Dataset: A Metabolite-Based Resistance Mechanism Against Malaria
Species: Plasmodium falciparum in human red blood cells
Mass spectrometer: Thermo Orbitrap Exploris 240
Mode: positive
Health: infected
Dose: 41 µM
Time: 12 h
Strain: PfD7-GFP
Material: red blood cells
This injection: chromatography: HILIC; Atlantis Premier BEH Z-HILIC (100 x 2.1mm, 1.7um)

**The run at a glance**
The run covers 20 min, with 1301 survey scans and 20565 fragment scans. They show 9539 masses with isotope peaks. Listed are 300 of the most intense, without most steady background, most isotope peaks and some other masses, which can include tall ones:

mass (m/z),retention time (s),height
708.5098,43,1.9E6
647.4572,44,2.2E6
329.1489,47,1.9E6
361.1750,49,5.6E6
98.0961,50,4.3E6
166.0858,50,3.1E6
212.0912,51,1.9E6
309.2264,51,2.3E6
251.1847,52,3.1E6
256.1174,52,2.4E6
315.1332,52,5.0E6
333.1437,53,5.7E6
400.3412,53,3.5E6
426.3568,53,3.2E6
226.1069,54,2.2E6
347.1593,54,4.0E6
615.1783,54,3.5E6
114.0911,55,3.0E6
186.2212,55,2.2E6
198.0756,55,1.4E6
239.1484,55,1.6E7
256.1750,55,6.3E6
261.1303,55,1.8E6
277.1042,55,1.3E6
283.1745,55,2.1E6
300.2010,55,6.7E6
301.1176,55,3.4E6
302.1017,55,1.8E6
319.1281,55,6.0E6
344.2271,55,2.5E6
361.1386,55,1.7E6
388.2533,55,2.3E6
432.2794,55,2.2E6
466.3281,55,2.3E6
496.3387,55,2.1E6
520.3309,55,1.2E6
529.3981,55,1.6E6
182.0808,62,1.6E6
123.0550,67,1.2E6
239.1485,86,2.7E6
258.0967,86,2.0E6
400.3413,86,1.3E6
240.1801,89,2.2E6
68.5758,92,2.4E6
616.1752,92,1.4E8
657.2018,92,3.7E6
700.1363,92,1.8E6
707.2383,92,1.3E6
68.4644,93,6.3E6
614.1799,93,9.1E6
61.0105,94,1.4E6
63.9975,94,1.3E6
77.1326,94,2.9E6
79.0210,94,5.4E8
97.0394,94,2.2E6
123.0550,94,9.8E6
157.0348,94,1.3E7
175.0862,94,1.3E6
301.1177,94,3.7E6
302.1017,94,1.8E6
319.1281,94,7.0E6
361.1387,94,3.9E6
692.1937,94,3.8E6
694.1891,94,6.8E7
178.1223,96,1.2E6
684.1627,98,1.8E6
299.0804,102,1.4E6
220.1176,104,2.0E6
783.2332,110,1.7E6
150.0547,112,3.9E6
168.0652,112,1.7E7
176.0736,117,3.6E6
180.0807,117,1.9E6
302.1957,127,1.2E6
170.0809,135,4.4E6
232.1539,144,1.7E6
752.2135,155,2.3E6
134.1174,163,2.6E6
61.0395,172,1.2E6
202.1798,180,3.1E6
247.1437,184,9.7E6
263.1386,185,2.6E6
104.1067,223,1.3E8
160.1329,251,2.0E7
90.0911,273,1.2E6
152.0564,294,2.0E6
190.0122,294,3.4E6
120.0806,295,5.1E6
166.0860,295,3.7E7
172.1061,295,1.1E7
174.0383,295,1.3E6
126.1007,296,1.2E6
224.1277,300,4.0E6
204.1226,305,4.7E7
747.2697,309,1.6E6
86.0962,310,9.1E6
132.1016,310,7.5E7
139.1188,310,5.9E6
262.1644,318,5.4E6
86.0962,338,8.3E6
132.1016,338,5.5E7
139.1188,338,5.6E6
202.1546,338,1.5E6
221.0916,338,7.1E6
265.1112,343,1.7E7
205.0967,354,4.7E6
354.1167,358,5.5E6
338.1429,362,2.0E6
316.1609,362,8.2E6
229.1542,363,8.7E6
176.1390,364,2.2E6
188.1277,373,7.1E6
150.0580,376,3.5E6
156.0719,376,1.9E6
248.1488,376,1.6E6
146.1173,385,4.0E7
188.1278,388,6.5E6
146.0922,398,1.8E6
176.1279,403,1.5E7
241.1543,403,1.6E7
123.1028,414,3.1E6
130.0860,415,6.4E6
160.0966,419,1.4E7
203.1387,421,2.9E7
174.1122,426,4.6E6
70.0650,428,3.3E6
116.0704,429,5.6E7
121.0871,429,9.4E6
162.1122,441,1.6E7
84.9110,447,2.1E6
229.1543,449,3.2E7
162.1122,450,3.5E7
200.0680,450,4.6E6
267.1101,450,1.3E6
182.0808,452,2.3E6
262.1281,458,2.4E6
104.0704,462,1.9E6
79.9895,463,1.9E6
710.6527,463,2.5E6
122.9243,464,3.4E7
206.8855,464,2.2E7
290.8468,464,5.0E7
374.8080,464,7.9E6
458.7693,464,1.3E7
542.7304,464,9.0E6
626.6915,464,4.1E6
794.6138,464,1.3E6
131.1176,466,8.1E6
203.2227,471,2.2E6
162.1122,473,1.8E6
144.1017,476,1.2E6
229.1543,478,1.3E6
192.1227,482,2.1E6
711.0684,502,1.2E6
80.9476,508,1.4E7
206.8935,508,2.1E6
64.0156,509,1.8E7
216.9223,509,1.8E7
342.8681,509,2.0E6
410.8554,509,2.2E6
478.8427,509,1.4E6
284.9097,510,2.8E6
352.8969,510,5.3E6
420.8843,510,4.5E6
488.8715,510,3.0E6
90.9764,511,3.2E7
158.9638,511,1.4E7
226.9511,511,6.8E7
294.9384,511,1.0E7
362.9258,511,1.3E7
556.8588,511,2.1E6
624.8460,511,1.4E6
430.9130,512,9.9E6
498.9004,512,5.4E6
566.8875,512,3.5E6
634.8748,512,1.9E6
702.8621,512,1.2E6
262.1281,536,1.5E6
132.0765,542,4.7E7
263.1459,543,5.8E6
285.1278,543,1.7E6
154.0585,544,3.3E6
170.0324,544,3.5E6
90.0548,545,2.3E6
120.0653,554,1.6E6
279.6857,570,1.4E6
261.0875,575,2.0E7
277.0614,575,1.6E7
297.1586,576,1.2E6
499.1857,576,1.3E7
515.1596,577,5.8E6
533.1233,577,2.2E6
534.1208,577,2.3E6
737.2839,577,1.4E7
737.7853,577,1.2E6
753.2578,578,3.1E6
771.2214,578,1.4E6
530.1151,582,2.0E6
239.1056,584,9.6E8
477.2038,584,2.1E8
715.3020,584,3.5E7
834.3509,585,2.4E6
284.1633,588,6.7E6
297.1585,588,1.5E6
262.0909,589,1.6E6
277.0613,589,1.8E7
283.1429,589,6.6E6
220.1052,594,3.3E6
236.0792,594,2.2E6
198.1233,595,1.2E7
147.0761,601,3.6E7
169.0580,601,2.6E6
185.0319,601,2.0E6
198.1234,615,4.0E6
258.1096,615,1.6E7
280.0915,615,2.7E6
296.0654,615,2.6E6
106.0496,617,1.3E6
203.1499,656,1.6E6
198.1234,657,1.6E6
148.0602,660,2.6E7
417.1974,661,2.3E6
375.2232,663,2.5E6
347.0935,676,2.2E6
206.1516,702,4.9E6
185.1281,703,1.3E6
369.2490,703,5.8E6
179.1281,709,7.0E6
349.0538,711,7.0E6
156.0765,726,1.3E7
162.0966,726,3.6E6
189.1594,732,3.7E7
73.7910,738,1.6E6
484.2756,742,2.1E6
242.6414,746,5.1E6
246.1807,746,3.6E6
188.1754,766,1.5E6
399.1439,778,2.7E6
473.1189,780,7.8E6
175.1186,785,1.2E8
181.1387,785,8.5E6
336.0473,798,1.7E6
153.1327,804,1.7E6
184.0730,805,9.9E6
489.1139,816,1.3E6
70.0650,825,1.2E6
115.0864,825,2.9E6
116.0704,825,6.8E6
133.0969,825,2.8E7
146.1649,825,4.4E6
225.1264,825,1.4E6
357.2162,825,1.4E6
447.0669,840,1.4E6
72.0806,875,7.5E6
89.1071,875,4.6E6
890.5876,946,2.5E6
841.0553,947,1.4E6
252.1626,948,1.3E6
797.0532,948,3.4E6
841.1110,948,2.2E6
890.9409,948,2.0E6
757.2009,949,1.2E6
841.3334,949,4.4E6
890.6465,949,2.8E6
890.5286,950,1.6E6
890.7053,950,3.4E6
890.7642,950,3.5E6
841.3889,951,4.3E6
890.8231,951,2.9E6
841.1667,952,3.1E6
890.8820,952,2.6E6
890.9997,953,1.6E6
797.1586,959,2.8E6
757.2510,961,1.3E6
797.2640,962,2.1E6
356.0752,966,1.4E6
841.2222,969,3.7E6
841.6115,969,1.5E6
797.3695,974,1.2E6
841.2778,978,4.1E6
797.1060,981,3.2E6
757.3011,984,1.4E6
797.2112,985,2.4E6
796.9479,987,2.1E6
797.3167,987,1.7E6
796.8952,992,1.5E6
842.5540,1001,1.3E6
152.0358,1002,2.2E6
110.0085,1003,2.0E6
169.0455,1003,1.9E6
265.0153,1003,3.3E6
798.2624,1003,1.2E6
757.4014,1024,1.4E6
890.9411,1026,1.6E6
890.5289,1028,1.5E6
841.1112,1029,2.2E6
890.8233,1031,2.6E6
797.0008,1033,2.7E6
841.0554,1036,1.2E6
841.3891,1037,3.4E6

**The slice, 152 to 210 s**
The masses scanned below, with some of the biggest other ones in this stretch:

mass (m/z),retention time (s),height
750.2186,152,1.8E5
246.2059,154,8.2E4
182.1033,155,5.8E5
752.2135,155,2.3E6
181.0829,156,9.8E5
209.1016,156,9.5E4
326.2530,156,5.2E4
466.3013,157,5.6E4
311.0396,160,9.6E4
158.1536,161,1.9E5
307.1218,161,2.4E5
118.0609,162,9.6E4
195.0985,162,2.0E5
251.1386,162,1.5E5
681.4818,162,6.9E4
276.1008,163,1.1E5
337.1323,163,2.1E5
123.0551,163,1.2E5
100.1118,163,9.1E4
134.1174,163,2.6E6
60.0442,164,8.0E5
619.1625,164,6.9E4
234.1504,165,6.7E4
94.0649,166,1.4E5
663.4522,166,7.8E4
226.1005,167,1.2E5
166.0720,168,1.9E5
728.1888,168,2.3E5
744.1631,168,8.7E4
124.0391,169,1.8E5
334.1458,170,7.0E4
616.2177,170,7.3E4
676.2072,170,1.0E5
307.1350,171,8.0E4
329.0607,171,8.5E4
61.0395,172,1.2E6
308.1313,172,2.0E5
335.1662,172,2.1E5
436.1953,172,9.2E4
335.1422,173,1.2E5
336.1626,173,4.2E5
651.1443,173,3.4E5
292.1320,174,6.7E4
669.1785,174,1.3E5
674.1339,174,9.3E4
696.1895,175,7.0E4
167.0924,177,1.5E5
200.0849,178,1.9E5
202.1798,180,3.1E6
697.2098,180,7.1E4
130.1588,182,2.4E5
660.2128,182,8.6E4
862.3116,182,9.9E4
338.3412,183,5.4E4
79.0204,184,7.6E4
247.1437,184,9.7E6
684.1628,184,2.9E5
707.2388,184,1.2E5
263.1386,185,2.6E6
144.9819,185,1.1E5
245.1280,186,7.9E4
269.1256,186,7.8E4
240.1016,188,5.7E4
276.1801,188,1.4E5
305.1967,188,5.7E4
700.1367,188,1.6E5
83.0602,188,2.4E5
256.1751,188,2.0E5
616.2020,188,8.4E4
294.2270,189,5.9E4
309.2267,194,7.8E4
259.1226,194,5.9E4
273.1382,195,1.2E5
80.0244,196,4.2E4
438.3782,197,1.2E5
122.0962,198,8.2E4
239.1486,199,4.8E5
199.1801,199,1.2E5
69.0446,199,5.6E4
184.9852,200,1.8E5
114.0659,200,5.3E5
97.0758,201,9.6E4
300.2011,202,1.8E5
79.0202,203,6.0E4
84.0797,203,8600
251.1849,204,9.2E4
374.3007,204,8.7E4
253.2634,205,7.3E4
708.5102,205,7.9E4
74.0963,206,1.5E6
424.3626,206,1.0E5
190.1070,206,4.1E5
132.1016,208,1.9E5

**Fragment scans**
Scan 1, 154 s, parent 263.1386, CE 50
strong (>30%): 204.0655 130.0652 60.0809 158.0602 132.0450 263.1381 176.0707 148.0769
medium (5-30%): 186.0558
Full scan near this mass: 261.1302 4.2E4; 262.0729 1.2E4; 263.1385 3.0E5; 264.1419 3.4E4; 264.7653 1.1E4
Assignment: The ion is C14H19N2O3+.
Peaks:
- m/z 263.1381 precursor
- m/z 204.0655 C11H10NO3+
- m/z 186.0558 C11H8NO2+
- m/z 176.0707 C10H10NO2+
- m/z 158.0602 C10H8NO+
- m/z 132.0450 C8H6NO+
- m/z 130.0652 C9H8N+
- m/z 60.0809 C3H10N+

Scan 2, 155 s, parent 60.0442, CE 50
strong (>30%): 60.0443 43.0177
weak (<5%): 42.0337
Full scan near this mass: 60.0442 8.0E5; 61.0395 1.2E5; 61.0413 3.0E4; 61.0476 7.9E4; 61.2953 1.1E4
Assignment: The ion is C2H6NO+.
Peaks:
- m/z 60.0443 precursor
- m/z 43.0177 C2H3O+

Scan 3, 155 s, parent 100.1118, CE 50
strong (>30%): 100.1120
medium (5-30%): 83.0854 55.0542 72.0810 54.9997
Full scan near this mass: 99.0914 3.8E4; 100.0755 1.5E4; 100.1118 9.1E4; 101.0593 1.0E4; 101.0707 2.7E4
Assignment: C6H14N+; most likely C6H13N as [M+H]+. No structure assigned.
Ranked candidates for C6H13N [M+H]+:
- Cyclohexylamine, NC1CCCCC1: 0.37
- 1,2-dimethylcyclobutan-1-amine, CC1CCC1(C)N: 0.05
- 2-methylpent-3-en-1-amine, CC=CC(C)CN: 0.04
- none of these: 0.54
Peaks:
- m/z 100.1120 precursor
- m/z 83.0854 C6H11+
- m/z 72.0810 C4H10N+
- m/z 55.0542 C4H7+

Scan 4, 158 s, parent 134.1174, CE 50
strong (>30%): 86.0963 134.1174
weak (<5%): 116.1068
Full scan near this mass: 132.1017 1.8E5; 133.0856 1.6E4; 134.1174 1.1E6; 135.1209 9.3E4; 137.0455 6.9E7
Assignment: The ion is C6H16NO2+. Class: Organonitrogen compounds.
Peaks:
- m/z 134.1174 precursor
- m/z 116.1068 C6H14NO+
- m/z 86.0963 C5H12N+

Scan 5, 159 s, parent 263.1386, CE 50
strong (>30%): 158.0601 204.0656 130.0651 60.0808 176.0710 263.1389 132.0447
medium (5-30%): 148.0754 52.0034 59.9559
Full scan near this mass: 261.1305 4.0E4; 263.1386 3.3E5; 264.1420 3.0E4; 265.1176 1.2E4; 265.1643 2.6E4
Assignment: The ion is C14H19N2O3+.
Peaks:
- m/z 263.1389 precursor
- m/z 204.0656 C11H10NO3+
- m/z 176.0710 C10H10NO2+
- m/z 158.0601 C10H8NO+
- m/z 148.0754 C9H10NO+
- m/z 132.0447 C8H6NO+
- m/z 130.0651 C9H8N+
- m/z 60.0808 C3H10N+

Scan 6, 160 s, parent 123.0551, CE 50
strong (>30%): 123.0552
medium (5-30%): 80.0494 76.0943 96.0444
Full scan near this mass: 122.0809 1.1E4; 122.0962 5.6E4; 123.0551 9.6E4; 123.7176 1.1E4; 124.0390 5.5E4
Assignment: C6H7N2O+; most likely C6H6N2O as [M+H]+. No structure assigned.
Ranked candidates for C6H6N2O [M+H]+:
- Nicotinamide, NC(=O)c1cccnc1: 0.49
- Isonicotinamide, NC(=O)c1ccncc1: 0.16
- 2-(nitrosomethyl)pyridine, O=NCc1ccccn1: 0.04
- none of these: 0.31
Peaks:
- m/z 123.0552 precursor
- m/z 96.0444 C5H6NO+
- m/z 80.0494 C5H6N+

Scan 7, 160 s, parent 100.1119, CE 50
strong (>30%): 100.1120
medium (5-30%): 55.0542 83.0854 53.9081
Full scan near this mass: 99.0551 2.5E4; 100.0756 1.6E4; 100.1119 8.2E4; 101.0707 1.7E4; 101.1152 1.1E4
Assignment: The ion is C6H14N+.
Peaks:
- m/z 100.1120 precursor
- m/z 83.0854 C6H11+
- m/z 55.0542 C4H7+

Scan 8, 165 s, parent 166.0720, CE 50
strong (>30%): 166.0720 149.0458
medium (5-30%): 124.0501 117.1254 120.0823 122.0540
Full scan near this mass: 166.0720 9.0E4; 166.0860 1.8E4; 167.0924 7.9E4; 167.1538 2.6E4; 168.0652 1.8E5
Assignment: C6H8N5O+; most likely C6H7N5O as [M+H]+. No structure assigned.
Ranked candidates for C6H7N5O [M+H]+:
- 9-Methylguanine, Cn1cnc2c(O)nc(N)nc21: 0.37
- 7-MeG, Cn1cnc2nc(N)nc(O)c21: 0.11
- none of these: 0.52
Peaks:
- m/z 166.0720 precursor
- m/z 149.0458 C6H5N4O+
- m/z 124.0501 C5H6N3O+

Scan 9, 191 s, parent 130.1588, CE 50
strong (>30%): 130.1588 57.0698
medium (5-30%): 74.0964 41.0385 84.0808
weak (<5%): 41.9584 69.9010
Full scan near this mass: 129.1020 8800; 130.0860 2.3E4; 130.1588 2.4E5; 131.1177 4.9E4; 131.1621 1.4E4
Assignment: The ion is C8H20N+.
Peaks:
- m/z 130.1588 precursor
- m/z 74.0964 C4H12N+
- m/z 57.0698 C4H9+
- m/z 41.0385 C3H5+

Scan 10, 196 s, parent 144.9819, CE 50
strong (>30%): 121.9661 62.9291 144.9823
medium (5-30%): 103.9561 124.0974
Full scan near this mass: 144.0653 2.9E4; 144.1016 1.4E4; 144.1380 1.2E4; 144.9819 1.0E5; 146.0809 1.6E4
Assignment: Reads as inorganic or metal-containing ion.

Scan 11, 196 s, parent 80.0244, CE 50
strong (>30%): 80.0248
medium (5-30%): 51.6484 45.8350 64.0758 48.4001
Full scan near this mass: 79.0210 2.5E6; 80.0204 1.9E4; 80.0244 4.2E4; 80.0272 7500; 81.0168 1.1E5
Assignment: The ion is C2H7OS+. What was isolated is the M+1 isotope of that ion. The spectrum may be mixed.

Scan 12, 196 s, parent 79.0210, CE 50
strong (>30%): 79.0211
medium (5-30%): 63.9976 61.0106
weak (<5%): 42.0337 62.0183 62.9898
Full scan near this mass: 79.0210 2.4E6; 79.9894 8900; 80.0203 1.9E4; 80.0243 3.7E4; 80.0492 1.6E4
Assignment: [M+H]+ of C2H6OS, probably Dimethyl sulfoxide, C[S+](C)[O-].
Ranked candidates for C2H6OS [M+H]+:
- Dimethyl sulfoxide, C[S+](C)[O-]: 0.90
- none of these: 0.10
Peaks:
- m/z 79.0211 precursor
- m/z 62.9898 CH3OS+
- m/z 61.0106 C2H5S+

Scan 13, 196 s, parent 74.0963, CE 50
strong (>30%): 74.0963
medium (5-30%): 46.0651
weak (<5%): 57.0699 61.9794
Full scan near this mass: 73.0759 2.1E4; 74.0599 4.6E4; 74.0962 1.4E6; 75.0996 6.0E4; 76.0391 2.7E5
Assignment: The ion is C4H12N+. Possibly formed in the source.
Peaks:
- m/z 74.0963 precursor
- m/z 57.0699 C4H9+
- m/z 46.0651 C2H8N+

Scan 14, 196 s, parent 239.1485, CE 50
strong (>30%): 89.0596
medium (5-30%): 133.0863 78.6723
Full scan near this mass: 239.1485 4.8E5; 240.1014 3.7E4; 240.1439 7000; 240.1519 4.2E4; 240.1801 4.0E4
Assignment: Tentatively pentaethylene glycol, OCCOCCOCCOCCOCCO (C10H22O6, [M+H]+). This scan alone may not settle the call.
Ranked candidates for C10H22O6 [M+H]+:
- pentaethylene glycol, OCCOCCOCCOCCOCCO: 0.63
- none of these: 0.37
Peaks:
- m/z 133.0863 C6H13O3+
- m/z 89.0596 C4H9O2+

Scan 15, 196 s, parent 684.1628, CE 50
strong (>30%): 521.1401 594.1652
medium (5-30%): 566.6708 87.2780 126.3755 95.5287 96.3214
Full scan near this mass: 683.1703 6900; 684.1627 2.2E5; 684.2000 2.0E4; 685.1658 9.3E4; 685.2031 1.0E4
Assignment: Reads as siloxane background ion. This scan alone may not settle the call.

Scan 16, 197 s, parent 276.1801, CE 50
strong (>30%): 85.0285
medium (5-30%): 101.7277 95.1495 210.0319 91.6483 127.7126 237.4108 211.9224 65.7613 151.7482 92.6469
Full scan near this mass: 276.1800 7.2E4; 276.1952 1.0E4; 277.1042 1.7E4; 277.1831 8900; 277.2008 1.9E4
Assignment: Best ion formula, uncertain: C13H26NO5+. Much of the strong signal is not assigned to this ion.

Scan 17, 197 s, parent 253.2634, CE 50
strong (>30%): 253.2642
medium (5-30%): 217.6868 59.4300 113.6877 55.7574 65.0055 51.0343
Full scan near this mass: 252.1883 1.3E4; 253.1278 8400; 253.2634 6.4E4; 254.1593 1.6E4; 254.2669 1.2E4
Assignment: Best ion formula, uncertain: C16H33N2+. This scan alone may not settle the call. Much of the strong signal is not assigned to this ion.

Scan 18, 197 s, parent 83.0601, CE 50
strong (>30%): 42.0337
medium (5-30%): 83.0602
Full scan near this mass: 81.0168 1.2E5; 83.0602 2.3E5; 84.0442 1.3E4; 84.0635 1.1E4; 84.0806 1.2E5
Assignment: The ion is C4H7N2+. This scan alone may not settle the call.
Peaks:
- m/z 83.0602 precursor
- m/z 42.0337 C2H4N+

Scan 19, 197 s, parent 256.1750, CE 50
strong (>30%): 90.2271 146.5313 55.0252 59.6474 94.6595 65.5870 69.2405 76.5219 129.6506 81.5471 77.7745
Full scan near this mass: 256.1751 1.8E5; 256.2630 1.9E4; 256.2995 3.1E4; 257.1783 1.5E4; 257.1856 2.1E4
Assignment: The ion is C10H26NO6+. This ion alone may not settle the call. Much of the strong signal is not assigned to this ion.

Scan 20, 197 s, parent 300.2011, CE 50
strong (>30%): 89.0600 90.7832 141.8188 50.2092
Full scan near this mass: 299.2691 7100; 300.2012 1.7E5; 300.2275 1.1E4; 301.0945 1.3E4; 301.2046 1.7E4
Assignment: The ion is C12H30NO7+. This scan alone may not settle the call. Much of the strong signal is not assigned to this ion.

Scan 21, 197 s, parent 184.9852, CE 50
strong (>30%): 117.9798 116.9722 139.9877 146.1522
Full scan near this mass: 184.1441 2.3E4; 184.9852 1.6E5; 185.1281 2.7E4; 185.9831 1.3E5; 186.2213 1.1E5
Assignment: Reads as inorganic or metal-containing ion.

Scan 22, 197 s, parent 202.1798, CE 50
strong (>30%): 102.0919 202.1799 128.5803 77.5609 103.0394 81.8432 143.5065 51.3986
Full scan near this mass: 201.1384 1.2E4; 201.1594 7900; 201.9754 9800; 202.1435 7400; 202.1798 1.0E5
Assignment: The ion is C11H24NO2+. This scan alone may not settle the call. Much of the strong signal is not assigned to this ion.

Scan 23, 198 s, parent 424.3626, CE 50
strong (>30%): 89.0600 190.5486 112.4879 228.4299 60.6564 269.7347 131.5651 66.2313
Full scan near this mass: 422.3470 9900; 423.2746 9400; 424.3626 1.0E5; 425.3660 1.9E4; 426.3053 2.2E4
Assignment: Best ion formula, uncertain: C22H50NO6+. This scan alone may not settle the call. Much of the strong signal is not assigned to this ion.

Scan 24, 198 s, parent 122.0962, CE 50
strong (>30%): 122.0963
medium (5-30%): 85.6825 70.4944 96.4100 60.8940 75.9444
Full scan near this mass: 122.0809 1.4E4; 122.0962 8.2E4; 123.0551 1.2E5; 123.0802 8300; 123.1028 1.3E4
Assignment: The ion is C8H12N+. This scan alone may not settle the call.

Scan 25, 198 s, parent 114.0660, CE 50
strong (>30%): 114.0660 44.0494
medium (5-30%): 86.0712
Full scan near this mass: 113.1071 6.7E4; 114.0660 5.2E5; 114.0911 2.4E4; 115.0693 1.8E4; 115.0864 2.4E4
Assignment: [M+H]+ of C4H7N3O, probably Creatinine, CN1CC(=O)NC1=N.
Ranked candidates for C4H7N3O [M+H]+:
- Creatinine, CN1CC(=O)NC1=N: 0.85
- none of these: 0.15
Peaks:
- m/z 114.0660 precursor
- m/z 86.0712 C3H8N3+
- m/z 44.0494 C2H6N+

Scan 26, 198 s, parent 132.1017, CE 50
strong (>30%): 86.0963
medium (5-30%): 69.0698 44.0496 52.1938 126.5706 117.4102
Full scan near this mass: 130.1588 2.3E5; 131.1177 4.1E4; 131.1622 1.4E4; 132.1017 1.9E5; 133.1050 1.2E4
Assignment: [M+H]+ of C6H13NO2; probably Leucine, CC(C)CC(N)C(=O)O or a near isomer. Class: Carboxylic acids and derivatives.
Peaks:
- m/z 86.0963 C5H12N+
- m/z 69.0698 C5H9+
- m/z 44.0496 C2H6N+

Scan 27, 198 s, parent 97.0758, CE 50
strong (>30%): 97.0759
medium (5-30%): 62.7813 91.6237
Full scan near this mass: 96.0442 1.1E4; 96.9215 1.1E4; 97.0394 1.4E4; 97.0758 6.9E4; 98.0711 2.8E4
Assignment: The ion is C5H9N2+. This scan alone may not settle the call.

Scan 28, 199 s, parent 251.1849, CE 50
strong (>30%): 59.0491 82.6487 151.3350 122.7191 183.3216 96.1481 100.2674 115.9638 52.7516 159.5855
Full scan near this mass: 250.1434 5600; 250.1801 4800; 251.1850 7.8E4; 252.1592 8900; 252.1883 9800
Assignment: The ion is C12H27O5+. This scan alone may not settle the call. Much of the strong signal is not assigned to this ion.

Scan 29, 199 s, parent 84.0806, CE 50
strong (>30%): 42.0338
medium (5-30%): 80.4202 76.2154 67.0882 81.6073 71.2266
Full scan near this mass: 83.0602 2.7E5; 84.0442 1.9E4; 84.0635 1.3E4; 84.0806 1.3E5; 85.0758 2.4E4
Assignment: The ion is C5H10N+. This scan alone may not settle the call.
Peaks:
- m/z 42.0338 C2H4N+

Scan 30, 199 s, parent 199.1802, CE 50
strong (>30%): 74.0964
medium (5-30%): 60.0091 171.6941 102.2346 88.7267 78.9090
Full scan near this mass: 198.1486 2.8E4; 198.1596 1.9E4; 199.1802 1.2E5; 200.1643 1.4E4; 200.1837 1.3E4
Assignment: C11H23N2O+; most likely C11H22N2O as [M+H]+. No structure assigned.
Peaks:
- m/z 74.0964 C4H12N+

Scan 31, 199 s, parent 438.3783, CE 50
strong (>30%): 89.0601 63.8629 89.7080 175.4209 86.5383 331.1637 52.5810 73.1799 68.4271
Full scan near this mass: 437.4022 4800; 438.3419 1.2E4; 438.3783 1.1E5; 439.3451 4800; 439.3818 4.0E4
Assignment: Best ion formula, uncertain: C23H52NO6+. This scan alone may not settle the call. Much of the strong signal is not assigned to this ion.

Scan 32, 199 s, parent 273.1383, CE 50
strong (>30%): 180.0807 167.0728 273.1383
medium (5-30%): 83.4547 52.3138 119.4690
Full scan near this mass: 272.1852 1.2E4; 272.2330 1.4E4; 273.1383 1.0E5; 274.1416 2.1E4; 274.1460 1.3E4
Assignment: C19H17N2+; most likely C19H16N2 as [M+H]+. No structure assigned.
Peaks:
- m/z 273.1383 precursor
- m/z 180.0807 C13H10N+
- m/z 167.0728 C12H9N+•

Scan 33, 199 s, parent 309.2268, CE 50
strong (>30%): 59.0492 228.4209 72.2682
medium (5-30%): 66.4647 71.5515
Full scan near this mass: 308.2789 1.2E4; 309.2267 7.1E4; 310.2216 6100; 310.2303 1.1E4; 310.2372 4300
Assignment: The ion is C15H33O6+. This scan alone may not settle the call. Much of the strong signal is not assigned to this ion.

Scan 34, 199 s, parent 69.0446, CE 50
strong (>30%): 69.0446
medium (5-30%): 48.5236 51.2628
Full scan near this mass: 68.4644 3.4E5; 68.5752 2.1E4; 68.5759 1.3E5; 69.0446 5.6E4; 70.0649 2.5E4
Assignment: Best ion formula, uncertain: C3H5N2+. Possibly formed in the source. The spectrum may be mixed.

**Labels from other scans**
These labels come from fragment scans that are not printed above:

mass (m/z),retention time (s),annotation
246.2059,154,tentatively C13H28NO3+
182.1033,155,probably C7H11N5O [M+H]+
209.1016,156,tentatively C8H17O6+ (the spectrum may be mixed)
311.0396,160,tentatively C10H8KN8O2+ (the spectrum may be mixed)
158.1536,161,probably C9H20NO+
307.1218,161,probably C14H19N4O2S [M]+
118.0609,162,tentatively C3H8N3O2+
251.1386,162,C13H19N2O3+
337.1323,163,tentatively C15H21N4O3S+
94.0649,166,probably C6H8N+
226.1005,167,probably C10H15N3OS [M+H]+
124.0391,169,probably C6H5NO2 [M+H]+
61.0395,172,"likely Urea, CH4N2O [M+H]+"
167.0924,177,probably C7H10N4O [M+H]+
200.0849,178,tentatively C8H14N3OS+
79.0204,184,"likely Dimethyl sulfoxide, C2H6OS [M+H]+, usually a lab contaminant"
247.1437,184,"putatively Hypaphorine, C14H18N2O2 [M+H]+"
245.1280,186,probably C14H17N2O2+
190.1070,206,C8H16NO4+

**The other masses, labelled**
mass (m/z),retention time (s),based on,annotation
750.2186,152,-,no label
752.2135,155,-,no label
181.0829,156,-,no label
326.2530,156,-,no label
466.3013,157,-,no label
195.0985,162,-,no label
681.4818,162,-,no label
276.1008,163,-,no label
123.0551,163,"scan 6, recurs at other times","probably C6H6N2O [M+H]+ (perhaps background, or a peak's tail)"
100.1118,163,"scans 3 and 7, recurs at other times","probably C6H13N [M+H]+ (perhaps background, or a peak's tail)"
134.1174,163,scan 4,C6H16NO2+
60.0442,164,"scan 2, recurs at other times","C2H6NO+ (perhaps background, or a peak's tail)"
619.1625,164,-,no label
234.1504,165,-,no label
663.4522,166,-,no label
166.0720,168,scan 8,probably C6H7N5O [M+H]+
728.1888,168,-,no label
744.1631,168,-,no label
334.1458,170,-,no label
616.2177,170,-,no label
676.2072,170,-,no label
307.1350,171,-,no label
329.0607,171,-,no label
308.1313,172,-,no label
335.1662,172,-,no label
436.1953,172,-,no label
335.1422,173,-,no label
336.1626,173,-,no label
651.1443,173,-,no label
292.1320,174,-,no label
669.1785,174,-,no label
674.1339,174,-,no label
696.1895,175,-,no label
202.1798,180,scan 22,probably C11H24NO2+ (the spectrum may be mixed)
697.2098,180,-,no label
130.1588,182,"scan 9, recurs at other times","C8H20N+ (perhaps background, or a peak's tail)"
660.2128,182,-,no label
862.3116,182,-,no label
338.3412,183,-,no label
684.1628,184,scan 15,probably a siloxane background ion
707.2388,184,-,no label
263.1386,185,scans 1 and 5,C14H19N2O3+
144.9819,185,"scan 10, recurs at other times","probably an inorganic or metal-containing ion (perhaps background, or a peak's tail)"
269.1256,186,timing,probably [M+Na]+ of the molecule that gives 247.1437 (putatively Hypaphorine)
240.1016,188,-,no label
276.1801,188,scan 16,tentatively C13H26NO5+ (the spectrum may be mixed)
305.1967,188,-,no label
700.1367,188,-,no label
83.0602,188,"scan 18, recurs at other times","probably C4H7N2+ (perhaps background, or a peak's tail)"
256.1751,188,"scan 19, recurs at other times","probably C10H26NO6+ (the spectrum may be mixed) (perhaps background, or a peak's tail)"
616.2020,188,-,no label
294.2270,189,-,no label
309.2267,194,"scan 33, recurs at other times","probably C15H33O6+ (the spectrum may be mixed) (perhaps background, or a peak's tail)"
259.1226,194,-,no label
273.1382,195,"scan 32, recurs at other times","probably C19H16N2 [M+H]+ (perhaps background, or a peak's tail)"
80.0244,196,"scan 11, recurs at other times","perhaps an isotope peak of C2H7OS+ (perhaps background, or a peak's tail)"
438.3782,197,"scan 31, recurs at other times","tentatively C23H52NO6+ (the spectrum may be mixed) (perhaps background, or a peak's tail)"
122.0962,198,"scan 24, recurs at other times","probably C8H12N+ (perhaps background, or a peak's tail)"
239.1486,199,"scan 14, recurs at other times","tentatively pentaethylene glycol, C10H22O6 [M+H]+, usually a lab contaminant (perhaps background, or a peak's tail)"
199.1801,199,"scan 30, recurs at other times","probably C11H22N2O [M+H]+ (perhaps background, or a peak's tail)"
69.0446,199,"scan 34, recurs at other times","tentatively C3H5N2+ (the spectrum may be mixed) (perhaps background, or a peak's tail)"
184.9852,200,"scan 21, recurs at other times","probably an inorganic or metal-containing ion (perhaps background, or a peak's tail)"
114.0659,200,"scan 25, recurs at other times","likely Creatinine, C4H7N3O [M+H]+ (perhaps background, or a peak's tail)"
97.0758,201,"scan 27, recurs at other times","probably C5H9N2+ (perhaps background, or a peak's tail)"
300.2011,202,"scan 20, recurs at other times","probably C12H30NO7+ (the spectrum may be mixed) (perhaps background, or a peak's tail)"
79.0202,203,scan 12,"likely Dimethyl sulfoxide, C2H6OS [M+H]+, usually a lab contaminant"
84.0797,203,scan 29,probably C5H10N+
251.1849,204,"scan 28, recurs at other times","probably C12H27O5+ (the spectrum may be mixed) (perhaps background, or a peak's tail)"
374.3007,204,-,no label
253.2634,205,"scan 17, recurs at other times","tentatively C16H33N2+ (the spectrum may be mixed) (perhaps background, or a peak's tail)"
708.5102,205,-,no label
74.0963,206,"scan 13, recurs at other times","C4H12N+ (perhaps background, or a peak's tail)"
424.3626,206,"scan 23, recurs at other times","tentatively C22H50NO6+ (the spectrum may be mixed) (perhaps background, or a peak's tail)"
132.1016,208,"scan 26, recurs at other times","likely Leucine or an isomer, C6H13NO2 [M+H]+ (perhaps background, or a peak's tail)"

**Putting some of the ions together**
- At 184 s, 2 masses probably come from one molecule, putatively Hypaphorine (C14H18N2O2): 247.1437 [M+H]+ and 269.1256 [M+Na]+.